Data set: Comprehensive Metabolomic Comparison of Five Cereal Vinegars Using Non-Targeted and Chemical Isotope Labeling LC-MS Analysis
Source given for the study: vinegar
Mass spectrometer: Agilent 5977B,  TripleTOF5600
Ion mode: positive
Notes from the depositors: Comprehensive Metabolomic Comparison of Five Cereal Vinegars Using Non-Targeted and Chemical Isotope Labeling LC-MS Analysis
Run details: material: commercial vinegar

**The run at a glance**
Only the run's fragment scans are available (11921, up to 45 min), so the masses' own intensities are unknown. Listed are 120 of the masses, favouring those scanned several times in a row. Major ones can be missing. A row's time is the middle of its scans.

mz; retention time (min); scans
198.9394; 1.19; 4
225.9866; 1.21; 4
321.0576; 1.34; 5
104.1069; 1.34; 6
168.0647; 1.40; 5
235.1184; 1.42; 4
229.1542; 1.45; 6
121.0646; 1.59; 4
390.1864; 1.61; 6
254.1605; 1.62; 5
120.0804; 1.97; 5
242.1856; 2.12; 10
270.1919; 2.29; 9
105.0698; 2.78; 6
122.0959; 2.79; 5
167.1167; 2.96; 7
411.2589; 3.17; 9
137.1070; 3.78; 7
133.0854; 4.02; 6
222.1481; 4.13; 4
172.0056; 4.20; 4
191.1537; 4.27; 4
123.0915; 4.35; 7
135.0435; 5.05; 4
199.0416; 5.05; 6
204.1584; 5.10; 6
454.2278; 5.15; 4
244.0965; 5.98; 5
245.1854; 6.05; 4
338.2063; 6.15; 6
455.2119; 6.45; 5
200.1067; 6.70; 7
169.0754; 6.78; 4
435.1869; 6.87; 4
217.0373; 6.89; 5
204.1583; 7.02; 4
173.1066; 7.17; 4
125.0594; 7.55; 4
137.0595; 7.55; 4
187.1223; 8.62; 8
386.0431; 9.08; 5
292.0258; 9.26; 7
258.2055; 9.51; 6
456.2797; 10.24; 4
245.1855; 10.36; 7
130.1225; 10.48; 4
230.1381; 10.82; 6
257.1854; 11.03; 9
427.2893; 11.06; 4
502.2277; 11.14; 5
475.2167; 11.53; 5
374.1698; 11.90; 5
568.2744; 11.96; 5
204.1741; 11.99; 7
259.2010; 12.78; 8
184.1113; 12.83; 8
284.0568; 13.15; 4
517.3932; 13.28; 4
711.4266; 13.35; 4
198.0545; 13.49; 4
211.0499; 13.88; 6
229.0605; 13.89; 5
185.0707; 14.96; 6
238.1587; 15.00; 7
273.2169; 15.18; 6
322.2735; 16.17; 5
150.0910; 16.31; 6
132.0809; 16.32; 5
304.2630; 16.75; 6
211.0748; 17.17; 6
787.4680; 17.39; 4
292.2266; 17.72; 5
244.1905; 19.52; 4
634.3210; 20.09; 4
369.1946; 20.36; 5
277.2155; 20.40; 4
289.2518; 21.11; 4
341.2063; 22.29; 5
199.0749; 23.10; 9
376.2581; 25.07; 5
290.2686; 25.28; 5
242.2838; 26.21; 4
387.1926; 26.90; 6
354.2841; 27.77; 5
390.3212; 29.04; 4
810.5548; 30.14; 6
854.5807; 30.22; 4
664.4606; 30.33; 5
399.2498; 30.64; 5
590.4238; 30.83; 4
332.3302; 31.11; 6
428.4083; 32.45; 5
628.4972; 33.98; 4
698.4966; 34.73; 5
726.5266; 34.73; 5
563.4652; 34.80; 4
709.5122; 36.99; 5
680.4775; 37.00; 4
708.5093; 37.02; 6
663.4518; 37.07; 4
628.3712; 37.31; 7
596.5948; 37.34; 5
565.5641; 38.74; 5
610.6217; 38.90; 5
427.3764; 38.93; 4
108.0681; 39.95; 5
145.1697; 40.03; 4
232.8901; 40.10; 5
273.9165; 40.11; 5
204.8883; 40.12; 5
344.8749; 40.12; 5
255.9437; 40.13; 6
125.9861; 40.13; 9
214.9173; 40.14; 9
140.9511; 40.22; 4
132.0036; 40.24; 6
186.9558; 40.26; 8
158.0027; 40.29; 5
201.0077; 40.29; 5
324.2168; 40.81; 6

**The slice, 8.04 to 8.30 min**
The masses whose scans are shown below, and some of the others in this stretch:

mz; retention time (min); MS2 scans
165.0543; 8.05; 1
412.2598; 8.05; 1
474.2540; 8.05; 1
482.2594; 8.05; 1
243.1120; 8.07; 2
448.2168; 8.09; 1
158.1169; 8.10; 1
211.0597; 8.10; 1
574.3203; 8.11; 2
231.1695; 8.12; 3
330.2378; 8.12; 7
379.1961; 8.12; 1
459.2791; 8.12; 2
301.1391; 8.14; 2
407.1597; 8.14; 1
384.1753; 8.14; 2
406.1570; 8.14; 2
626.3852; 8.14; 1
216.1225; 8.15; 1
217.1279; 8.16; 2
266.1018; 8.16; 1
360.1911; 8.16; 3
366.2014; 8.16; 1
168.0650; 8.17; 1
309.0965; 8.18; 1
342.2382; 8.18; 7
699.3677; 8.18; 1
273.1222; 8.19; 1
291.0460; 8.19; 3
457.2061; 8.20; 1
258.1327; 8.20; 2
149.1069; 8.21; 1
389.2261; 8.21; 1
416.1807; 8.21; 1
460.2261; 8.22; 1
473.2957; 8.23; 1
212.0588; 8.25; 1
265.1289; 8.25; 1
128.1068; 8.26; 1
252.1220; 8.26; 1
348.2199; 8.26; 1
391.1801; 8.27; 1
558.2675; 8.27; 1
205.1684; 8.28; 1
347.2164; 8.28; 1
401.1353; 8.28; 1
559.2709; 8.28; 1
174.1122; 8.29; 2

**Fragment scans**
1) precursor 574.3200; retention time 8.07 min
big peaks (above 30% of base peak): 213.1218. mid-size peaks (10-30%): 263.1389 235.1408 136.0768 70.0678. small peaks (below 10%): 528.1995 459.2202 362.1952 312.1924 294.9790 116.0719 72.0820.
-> Ion C29H44N5O7+, likely [M+H]+ of C29H43N5O7; structure open. Confidence 0.97. Likely class: Polypeptides.
Peak assignments: 72.0820 = C4H10N+; 136.0768 = C8H10NO+; 213.1218 = C8H15N5O2+•; 235.1408 = C8H19N4O4+; 263.1389 = C14H19N2O3+

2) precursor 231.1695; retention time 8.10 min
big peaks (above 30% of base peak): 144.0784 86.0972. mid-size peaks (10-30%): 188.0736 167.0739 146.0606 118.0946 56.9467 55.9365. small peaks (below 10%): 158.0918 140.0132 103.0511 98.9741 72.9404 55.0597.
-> Small ions: 86.0972 C5H12N+. Commonly read as 86.0972 (leucine or isoleucine immonium), though other structures fit. Formula candidates: C11H23N2O3+ 0.24. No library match.

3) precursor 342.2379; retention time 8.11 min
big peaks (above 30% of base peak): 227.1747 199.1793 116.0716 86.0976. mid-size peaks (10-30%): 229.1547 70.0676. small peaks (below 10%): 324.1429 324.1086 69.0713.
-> [M+H]+ of C17H31N3O4; a weak lead is Ile-Ile-Pro, CCC(C)C(N)C(=O)NC(C(=O)N1CCCC1C(=O)O)C(C)CC or something close to it. Confidence 0.52. Likely class: Carboxylic acids and derivatives.
Candidates for C17H31N3O4 [M+H]+, with the chance of each: Ile-Ile-Pro, CCC(C)C(N)C(=O)NC(C(=O)N1CCCC1C(=O)O)C(C)CC 13%; Ile-Leu-Pro, CCC(C)C(N)C(=O)NC(CC(C)C)C(=O)N1CCCC1C(=O)O 8%; Leu-Ile-Pro, CCC(C)C(NC(=O)C(N)CC(C)C)C(=O)N1CCCC1C(=O)O 5%; Leu-Leu-Pro, CC(C)CC(N)C(=O)NC(CC(C)C)C(=O)N1CCCC1C(=O)O 5%; something else 69%
Peak assignments: 86.0976 = C5H12N+; 116.0716 = C5H10NO2+; 199.1793 = C11H23N2O+ (loss of C6H9NO3); 227.1747 = C12H23N2O2+ (loss of C5H9NO2); 229.1547 = C11H21N2O3+ (loss of C6H11NO)

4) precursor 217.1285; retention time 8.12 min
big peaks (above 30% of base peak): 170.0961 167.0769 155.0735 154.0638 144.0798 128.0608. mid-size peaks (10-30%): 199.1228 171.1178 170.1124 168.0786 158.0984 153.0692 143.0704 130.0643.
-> No formula scored well. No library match.

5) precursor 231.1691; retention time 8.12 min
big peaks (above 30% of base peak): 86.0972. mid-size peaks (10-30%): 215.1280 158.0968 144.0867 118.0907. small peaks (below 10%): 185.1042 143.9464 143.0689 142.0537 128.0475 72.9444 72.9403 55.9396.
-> Ion formula probably C11H23N2O3+. Confidence 0.50.
Candidates for C11H22N2O3 [M+H]+, with the chance of each: Leucylvaline, CC(C)CC(N)C(=O)NC(C(=O)O)C(C)C 17%; something else 83%
Peak assignments: 86.0972 = C5H12N+ (loss of C6H11NO3)

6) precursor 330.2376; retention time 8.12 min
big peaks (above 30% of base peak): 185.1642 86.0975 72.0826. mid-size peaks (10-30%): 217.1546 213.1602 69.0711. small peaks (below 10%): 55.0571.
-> Ion C16H32N3O4+, likely [M+H]+ of C16H31N3O4; structure open. Confidence 0.98.
Candidates for C16H31N3O4 [M+H]+, with the chance of each: Leu-Val-Val, CC(C)CC(N)C(=O)NC(C(=O)NC(C(=O)O)C(C)C)C(C)C 11%; Ile-Val-Val, CCC(C)C(N)C(=O)NC(C(=O)NC(C(=O)O)C(C)C)C(C)C 5%; Val-Ile-Val, CCC(C)C(NC(=O)C(N)C(C)C)C(=O)NC(C(=O)O)C(C)C 5%; Val-Leu-Val, CC(C)CC(NC(=O)C(N)C(C)C)C(=O)NC(C(=O)O)C(C)C 3%; something else 76%
Peak assignments: 69.0711 = C5H9+; 86.0975 = C5H12N+; 185.1642 = C10H21N2O+ (loss of C6H11NO3); 213.1602 = C11H21N2O2+ (loss of C5H11NO2); 217.1546 = C10H21N2O3+ (loss of C6H11NO)

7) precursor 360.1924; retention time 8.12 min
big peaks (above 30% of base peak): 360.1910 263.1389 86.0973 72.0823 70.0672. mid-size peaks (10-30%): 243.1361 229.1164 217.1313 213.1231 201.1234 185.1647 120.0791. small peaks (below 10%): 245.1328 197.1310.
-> [M+H]+ of C19H25N3O4; a weak lead is Pro-Pro-Phe, O=C(O)C(Cc1ccccc1)NC(=O)C1CCCN1C(=O)C1CCCN1 or something close to it. A better scan would help confirm this. Confidence 0.52.
Peak assignments: 86.0973 = C5H12N+; 185.1647 = C10H21N2O+ (loss of C9H5NO3); 201.1234 = C9H17N2O3+ (loss of C10H9NO); 213.1231 = C10H17N2O3+ (loss of C9H9NO); 243.1361 = C14H17N3O+•; 263.1389 = C14H19N2O3+ (loss of C5H7NO); 360.1910 = C19H26N3O4+ precursor

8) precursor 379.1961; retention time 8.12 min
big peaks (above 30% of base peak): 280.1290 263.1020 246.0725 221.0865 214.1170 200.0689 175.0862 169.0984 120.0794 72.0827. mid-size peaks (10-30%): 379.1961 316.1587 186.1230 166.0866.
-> Ion C18H27N4O5+, likely [M+H]+ of C18H26N4O5; structure open. A better scan would help confirm this. Confidence 0.84.
Candidates for C18H26N4O5 [M+H]+, with the chance of each: Val-Asn-Phe, CC(C)C(N)C(=O)NC(CC(N)=O)C(=O)NC(Cc1ccccc1)C(=O)O 22%; Asn-Val-Phe, CC(C)C(NC(=O)C(N)CC(N)=O)C(=O)NC(Cc1ccccc1)C(=O)O 7%; Asn-Phe-Val, CC(C)C(NC(=O)C(Cc1ccccc1)NC(=O)C(N)CC(N)=O)C(=O)O 5%; CCCC(N)C(=O)NC(CC(N)=O)C(=O)NC(Cc1ccccc1)C(=O)O (in silico) 3%; Val-Phe-Asn, CC(C)C(N)C(=O)NC(Cc1ccccc1)C(=O)NC(CC(N)=O)C(=O)O 3%; something else 60%
Peak assignments: 166.0866 = C9H12NO2+; 169.0984 = C8H13N2O2+; 175.0862 = C10H11N2O+; 186.1230 = C8H16N3O2+ (loss of C10H11NO3); 263.1020 = C13H15N2O4+ (loss of C5H12N2O); 280.1290 = C13H18N3O4+ (loss of C5H9NO); 379.1961 = C18H27N4O5+ precursor

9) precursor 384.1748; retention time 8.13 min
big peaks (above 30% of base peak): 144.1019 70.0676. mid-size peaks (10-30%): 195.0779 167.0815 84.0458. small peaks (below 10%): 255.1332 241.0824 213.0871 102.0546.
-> Ion formula probably C17H26N3O7+. Confidence 0.79.
Peak assignments: 102.0546 = C4H8NO2+; 144.1019 = C7H14NO2+; 167.0815 = C8H11N2O2+; 195.0779 = C9H11N2O3+ (loss of C8H15NO4); 213.0871 = C9H13N2O4+ (loss of C8H13NO3); 241.0824 = C10H13N2O5+ (loss of C7H13NO2); 255.1332 = C12H19N2O4+ (loss of C5H7NO3)

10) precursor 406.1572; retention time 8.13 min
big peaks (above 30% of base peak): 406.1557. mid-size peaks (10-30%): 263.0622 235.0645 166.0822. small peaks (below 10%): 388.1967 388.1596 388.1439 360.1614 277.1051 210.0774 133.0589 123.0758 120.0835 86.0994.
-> Ion formula probably C17H25N3NaO7+. This ion alone may not settle the call. Confidence 0.78.
Peak assignments: 123.0758 = C3H11N2O3+; 166.0822 = C4H12N3O4+; 210.0774 = C10H12NO4+ (loss of C7H13N2NaO3); 235.0645 = C15H9NO2+•; 263.0622 = C10H12N2NaO5+ (loss of C7H13NO2); 406.1557 = C17H25N3NaO7+ precursor

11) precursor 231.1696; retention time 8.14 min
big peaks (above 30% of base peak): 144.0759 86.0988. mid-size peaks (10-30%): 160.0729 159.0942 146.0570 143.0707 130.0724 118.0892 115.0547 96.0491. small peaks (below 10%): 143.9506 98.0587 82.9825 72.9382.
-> No formula scored well. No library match.

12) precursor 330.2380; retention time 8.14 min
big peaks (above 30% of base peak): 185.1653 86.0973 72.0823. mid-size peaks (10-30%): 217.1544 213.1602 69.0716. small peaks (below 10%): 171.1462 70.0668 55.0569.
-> [M+H]+ of C16H31N3O4; a weak lead is Val-Val-Ile, CCC(C)C(NC(=O)C(NC(=O)C(N)C(C)C)C(C)C)C(=O)O or something close to it. Confidence 0.52.
Candidates for C16H31N3O4 [M+H]+, with the chance of each: Val-Val-Ile, CCC(C)C(NC(=O)C(NC(=O)C(N)C(C)C)C(C)C)C(=O)O 10%; Val-Ile-Val, CCC(C)C(NC(=O)C(N)C(C)C)C(=O)NC(C(=O)O)C(C)C 10%; something else 80%
Peak assignments: 86.0973 = C5H12N+; 185.1653 = C10H21N2O+ (loss of C6H11NO3); 213.1602 = C11H21N2O2+ (loss of C5H11NO2); 217.1544 = C10H21N2O3+ (loss of C6H11NO)

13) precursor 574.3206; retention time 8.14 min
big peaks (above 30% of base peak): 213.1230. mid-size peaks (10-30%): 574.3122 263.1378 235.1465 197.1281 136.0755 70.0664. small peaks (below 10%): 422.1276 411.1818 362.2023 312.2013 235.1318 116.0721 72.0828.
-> Ion C29H44N5O7+, likely [M+H]+ of C29H43N5O7; structure open. Confidence 0.96. Likely class: Polypeptides.
Peak assignments: 136.0755 = C8H10NO+; 197.1281 = C10H17N2O2+; 213.1230 = C10H17N2O3+; 362.2023 = C14H28N5O6+; 411.1818 = C24H27O6+ (loss of C5H17N5O)

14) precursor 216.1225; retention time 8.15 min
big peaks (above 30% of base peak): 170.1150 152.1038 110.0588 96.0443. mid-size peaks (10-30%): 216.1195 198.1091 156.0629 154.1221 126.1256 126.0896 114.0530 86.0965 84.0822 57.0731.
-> Ion formula probably C10H18NO4+. A better scan would help confirm this.

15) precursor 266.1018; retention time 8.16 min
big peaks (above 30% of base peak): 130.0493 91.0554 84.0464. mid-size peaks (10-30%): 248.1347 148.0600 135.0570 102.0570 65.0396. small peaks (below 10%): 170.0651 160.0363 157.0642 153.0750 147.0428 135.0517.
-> Ion formula probably C13H16NO5+. The call may need more than this one scan. Confidence 0.68.
Candidates for C13H15NO5 [M+H]+, with the chance of each: 1-(2,4-dihydroxybenzoyl)piperidine-2-carboxylic acid, O=C(O)C1CCCCN1C(=O)c1ccc(O)cc1O 10%; 1-(2,5-dihydroxybenzoyl)piperidine-2-carboxylic acid, O=C(O)C1CCCCN1C(=O)c1cc(O)ccc1O 3%; something else 87%
Peak assignments: 65.0396 = C5H5+; 91.0554 = C7H7+ (loss of C6H9NO5); 130.0493 = C5H8NO3+ (loss of C8H8O2); 148.0600 = C5H10NO4+ (loss of C8H6O); 157.0642 = C11H9O+ (loss of C2H7NO4)

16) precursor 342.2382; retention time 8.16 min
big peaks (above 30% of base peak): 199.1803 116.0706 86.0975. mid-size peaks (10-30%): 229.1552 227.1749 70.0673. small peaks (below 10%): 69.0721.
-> [M+H]+ of C17H31N3O4; a weak lead is Ile-Ile-Pro, CCC(C)C(N)C(=O)NC(C(=O)N1CCCC1C(=O)O)C(C)CC or something close to it. Confidence 0.53. Likely class: Carboxylic acids and derivatives.
Candidates for C17H31N3O4 [M+H]+, with the chance of each: Ile-Ile-Pro, CCC(C)C(N)C(=O)NC(C(=O)N1CCCC1C(=O)O)C(C)CC 13%; Ile-Leu-Pro, CCC(C)C(N)C(=O)NC(CC(C)C)C(=O)N1CCCC1C(=O)O 8%; Leu-Ile-Pro, CCC(C)C(NC(=O)C(N)CC(C)C)C(=O)N1CCCC1C(=O)O 5%; Leu-Leu-Pro, CC(C)CC(N)C(=O)NC(CC(C)C)C(=O)N1CCCC1C(=O)O 5%; something else 69%
Peak assignments: 86.0975 = C5H12N+; 116.0706 = C5H10NO2+; 199.1803 = C11H23N2O+ (loss of C6H9NO3); 227.1749 = C12H23N2O2+ (loss of C5H9NO2); 229.1552 = C11H21N2O3+ (loss of C6H11NO)

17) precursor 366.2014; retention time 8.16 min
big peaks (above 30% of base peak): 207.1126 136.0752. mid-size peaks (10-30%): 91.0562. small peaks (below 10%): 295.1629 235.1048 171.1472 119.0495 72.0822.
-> [M+H]+ of C18H27N3O5; a weak lead is Ala-Tyr-Leu, CC(C)CC(NC(=O)C(Cc1ccc(O)cc1)NC(=O)C(C)N)C(=O)O or something close to it. Confidence 0.52.
Peak assignments: 119.0495 = C8H7O+; 136.0752 = C8H10NO+; 207.1126 = C11H15N2O2+ (loss of C7H13NO3)

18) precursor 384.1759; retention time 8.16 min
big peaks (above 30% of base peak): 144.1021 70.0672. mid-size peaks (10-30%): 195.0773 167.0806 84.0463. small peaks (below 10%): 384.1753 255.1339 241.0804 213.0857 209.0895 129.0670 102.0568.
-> Ion formula probably C17H26N3O7+. Confidence 0.79.
Peak assignments: 144.1021 = C7H14NO2+; 167.0806 = C8H11N2O2+; 195.0773 = C9H11N2O3+ (loss of C8H15NO4); 213.0857 = C9H13N2O4+ (loss of C8H13NO3); 241.0804 = C10H13N2O5+ (loss of C7H13NO2); 255.1339 = C12H19N2O4+ (loss of C5H7NO3); 384.1753 = C17H26N3O7+ precursor

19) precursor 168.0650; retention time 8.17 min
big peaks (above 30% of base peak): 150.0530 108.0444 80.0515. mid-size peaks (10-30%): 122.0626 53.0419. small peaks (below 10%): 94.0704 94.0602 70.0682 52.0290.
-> Ion formula probably C8H10NO3+. The call may need more than this one scan.

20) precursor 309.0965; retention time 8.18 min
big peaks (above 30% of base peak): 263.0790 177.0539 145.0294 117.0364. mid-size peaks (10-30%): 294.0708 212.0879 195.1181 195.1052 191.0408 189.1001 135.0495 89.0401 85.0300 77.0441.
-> Ion C15H17O7+, likely [M+H]+ of C15H16O7; structure open.

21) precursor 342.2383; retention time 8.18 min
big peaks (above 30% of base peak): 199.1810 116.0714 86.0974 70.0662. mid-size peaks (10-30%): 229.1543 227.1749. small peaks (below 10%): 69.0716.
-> [M+H]+ of C17H31N3O4; a weak lead is Ile-Ile-Pro, CCC(C)C(N)C(=O)NC(C(=O)N1CCCC1C(=O)O)C(C)CC or something close to it. Confidence 0.53. Likely class: Carboxylic acids and derivatives.
Candidates for C17H31N3O4 [M+H]+, with the chance of each: Ile-Ile-Pro, CCC(C)C(N)C(=O)NC(C(=O)N1CCCC1C(=O)O)C(C)CC 13%; Ile-Leu-Pro, CCC(C)C(N)C(=O)NC(CC(C)C)C(=O)N1CCCC1C(=O)O 8%; Leu-Ile-Pro, CCC(C)C(NC(=O)C(N)CC(C)C)C(=O)N1CCCC1C(=O)O 5%; Leu-Leu-Pro, CC(C)CC(N)C(=O)NC(CC(C)C)C(=O)N1CCCC1C(=O)O 5%; something else 69%
Peak assignments: 70.0662 = C4H8N+; 86.0974 = C5H12N+; 116.0714 = C5H10NO2+; 199.1810 = C11H23N2O+ (loss of C6H9NO3); 227.1749 = C12H23N2O2+ (loss of C5H9NO2); 229.1543 = C11H21N2O3+ (loss of C6H11NO)

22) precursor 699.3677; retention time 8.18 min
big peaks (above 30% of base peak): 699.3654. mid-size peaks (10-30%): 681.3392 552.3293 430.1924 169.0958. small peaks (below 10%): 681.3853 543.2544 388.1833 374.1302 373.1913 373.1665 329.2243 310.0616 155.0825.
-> Formula candidates: C38H50F3N4O5+ 0.32. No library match.

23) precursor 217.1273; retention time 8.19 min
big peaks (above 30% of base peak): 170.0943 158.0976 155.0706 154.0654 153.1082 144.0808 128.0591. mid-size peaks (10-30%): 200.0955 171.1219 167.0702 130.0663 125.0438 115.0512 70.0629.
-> Mass differences fit CH2O2 to 171.1219. No formula scored well. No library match.

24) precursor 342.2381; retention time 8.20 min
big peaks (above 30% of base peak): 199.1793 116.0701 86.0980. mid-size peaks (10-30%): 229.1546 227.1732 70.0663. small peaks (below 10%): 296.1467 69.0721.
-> Ion formula C17H32N3O4+; adduct and structure open. Confidence 1.00. Likely class: Carboxylic acids and derivatives.
Peak assignments: 70.0663 = C4H8N+; 116.0701 = C5H10NO2+; 199.1793 = C11H23N2O+ (loss of C6H9NO3); 229.1546 = C11H21N2O3+ (loss of C6H11NO)

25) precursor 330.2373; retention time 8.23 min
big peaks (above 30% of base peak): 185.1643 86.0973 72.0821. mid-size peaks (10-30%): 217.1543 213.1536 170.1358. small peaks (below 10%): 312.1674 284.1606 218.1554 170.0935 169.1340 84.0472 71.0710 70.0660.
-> [M+H]+ of C16H31N3O4; a weak lead is Ile-Val-Val, CCC(C)C(N)C(=O)NC(C(=O)NC(C(=O)O)C(C)C)C(C)C or something close to it. Confidence 0.62. Likely class: Polypeptides.
Peak assignments: 70.0660 = C4H8N+; 86.0973 = C5H12N+; 169.1340 = C9H17N2O+ (loss of C7H15NO3); 170.0935 = C7H12N3O2+ (loss of C9H20O2); 185.1643 = C10H21N2O+ (loss of C6H11NO3); 217.1543 = C10H21N2O3+ (loss of C6H11NO)

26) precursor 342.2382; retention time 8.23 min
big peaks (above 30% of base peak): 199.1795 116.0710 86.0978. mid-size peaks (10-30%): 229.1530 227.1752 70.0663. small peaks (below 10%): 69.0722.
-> Ion formula C17H32N3O4+; adduct and structure open. Confidence 1.00. Likely class: Carboxylic acids and derivatives.
Peak assignments: 70.0663 = C4H8N+; 116.0710 = C5H10NO2+; 199.1795 = C11H23N2O+ (loss of C6H9NO3); 227.1752 = C12H23N2O2+ (loss of C5H9NO2)

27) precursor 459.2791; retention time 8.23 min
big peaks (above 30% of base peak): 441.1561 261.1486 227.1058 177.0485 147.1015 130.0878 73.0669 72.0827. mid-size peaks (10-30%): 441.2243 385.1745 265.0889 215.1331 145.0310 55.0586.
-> Ion formula probably C20H43O11+. A better scan would help confirm this.

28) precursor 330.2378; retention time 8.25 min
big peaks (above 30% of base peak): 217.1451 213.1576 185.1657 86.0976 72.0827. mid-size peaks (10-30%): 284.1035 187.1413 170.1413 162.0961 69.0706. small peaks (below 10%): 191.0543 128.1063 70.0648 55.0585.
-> [M+H]+ of C16H31N3O4; a weak lead is Ile-Val-Val, CCC(C)C(N)C(=O)NC(C(=O)NC(C(=O)O)C(C)C)C(C)C or something close to it. Confidence 0.61. Likely class: Polypeptides. A better scan would help confirm this.
Peak assignments: 69.0706 = C5H9+; 70.0648 = C4H8N+; 86.0976 = C5H12N+; 128.1063 = C7H14NO+; 185.1657 = C10H21N2O+ (loss of C6H11NO3); 217.1451 = C11H21O4+ (loss of C5H11N3)

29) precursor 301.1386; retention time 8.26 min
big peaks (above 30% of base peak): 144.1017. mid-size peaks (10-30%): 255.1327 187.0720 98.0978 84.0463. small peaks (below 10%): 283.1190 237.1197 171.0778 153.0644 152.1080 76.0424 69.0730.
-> Ion C13H21N2O6+, likely [M+H]+ of C13H20N2O6; structure open. Confidence 0.95. Likely class: Carboxylic acids and derivatives.
Peak assignments: 144.1017 = C7H14NO2+ (loss of C6H7NO4); 187.0720 = C7H11N2O4+ (loss of C6H10O2); 255.1327 = C12H19N2O4+ (loss of CH2O2)

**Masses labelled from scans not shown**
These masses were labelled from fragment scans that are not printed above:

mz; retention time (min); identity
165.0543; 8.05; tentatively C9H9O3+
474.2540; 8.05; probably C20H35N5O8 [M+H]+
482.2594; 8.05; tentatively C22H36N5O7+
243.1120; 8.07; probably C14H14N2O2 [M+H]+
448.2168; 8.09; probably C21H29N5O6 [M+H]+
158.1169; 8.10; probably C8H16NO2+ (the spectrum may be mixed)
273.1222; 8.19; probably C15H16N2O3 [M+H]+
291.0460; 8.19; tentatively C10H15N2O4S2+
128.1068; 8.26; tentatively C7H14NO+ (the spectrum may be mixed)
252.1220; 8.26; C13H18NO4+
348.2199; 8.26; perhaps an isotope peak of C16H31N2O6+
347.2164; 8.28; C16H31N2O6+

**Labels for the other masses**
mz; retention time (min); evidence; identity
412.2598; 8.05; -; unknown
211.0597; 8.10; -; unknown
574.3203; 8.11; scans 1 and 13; probably C29H43N5O7 [M+H]+
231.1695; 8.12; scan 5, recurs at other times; tentatively C11H23N2O3+ (perhaps background, or a peak's tail)
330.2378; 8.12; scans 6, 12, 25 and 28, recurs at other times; tentatively Val-Val-Ile or an isomer, C16H31N3O4 [M+H]+ (perhaps background, or a peak's tail)
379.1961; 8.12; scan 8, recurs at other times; probably C18H26N4O5 [M+H]+ (perhaps background, or a peak's tail)
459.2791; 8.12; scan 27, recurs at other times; tentatively C20H43O11+ (perhaps background, or a peak's tail)
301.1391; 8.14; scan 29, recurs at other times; probably C13H20N2O6 [M+H]+ (perhaps background, or a peak's tail)
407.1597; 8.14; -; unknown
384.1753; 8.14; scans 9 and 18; tentatively C17H26N3O7+
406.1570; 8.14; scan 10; tentatively C17H25N3NaO7+
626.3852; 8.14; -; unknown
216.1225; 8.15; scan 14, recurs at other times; tentatively C10H18NO4+ (perhaps background, or a peak's tail)
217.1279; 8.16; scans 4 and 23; unknown
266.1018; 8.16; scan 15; tentatively C13H16NO5+
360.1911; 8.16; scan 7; tentatively Pro-Pro-Phe or an isomer, C19H25N3O4 [M+H]+
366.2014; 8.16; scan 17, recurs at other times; tentatively Ala-Tyr-Leu or an isomer, C18H27N3O5 [M+H]+ (perhaps background, or a peak's tail)
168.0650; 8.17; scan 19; tentatively C8H10NO3+
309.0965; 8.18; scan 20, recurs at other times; probably C15H16O7 [M+H]+ (perhaps background, or a peak's tail)
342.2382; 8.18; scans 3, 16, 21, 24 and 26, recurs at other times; tentatively Ile-Ile-Pro or an isomer, C17H31N3O4 [M+H]+ (perhaps background, or a peak's tail)
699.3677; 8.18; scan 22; unknown
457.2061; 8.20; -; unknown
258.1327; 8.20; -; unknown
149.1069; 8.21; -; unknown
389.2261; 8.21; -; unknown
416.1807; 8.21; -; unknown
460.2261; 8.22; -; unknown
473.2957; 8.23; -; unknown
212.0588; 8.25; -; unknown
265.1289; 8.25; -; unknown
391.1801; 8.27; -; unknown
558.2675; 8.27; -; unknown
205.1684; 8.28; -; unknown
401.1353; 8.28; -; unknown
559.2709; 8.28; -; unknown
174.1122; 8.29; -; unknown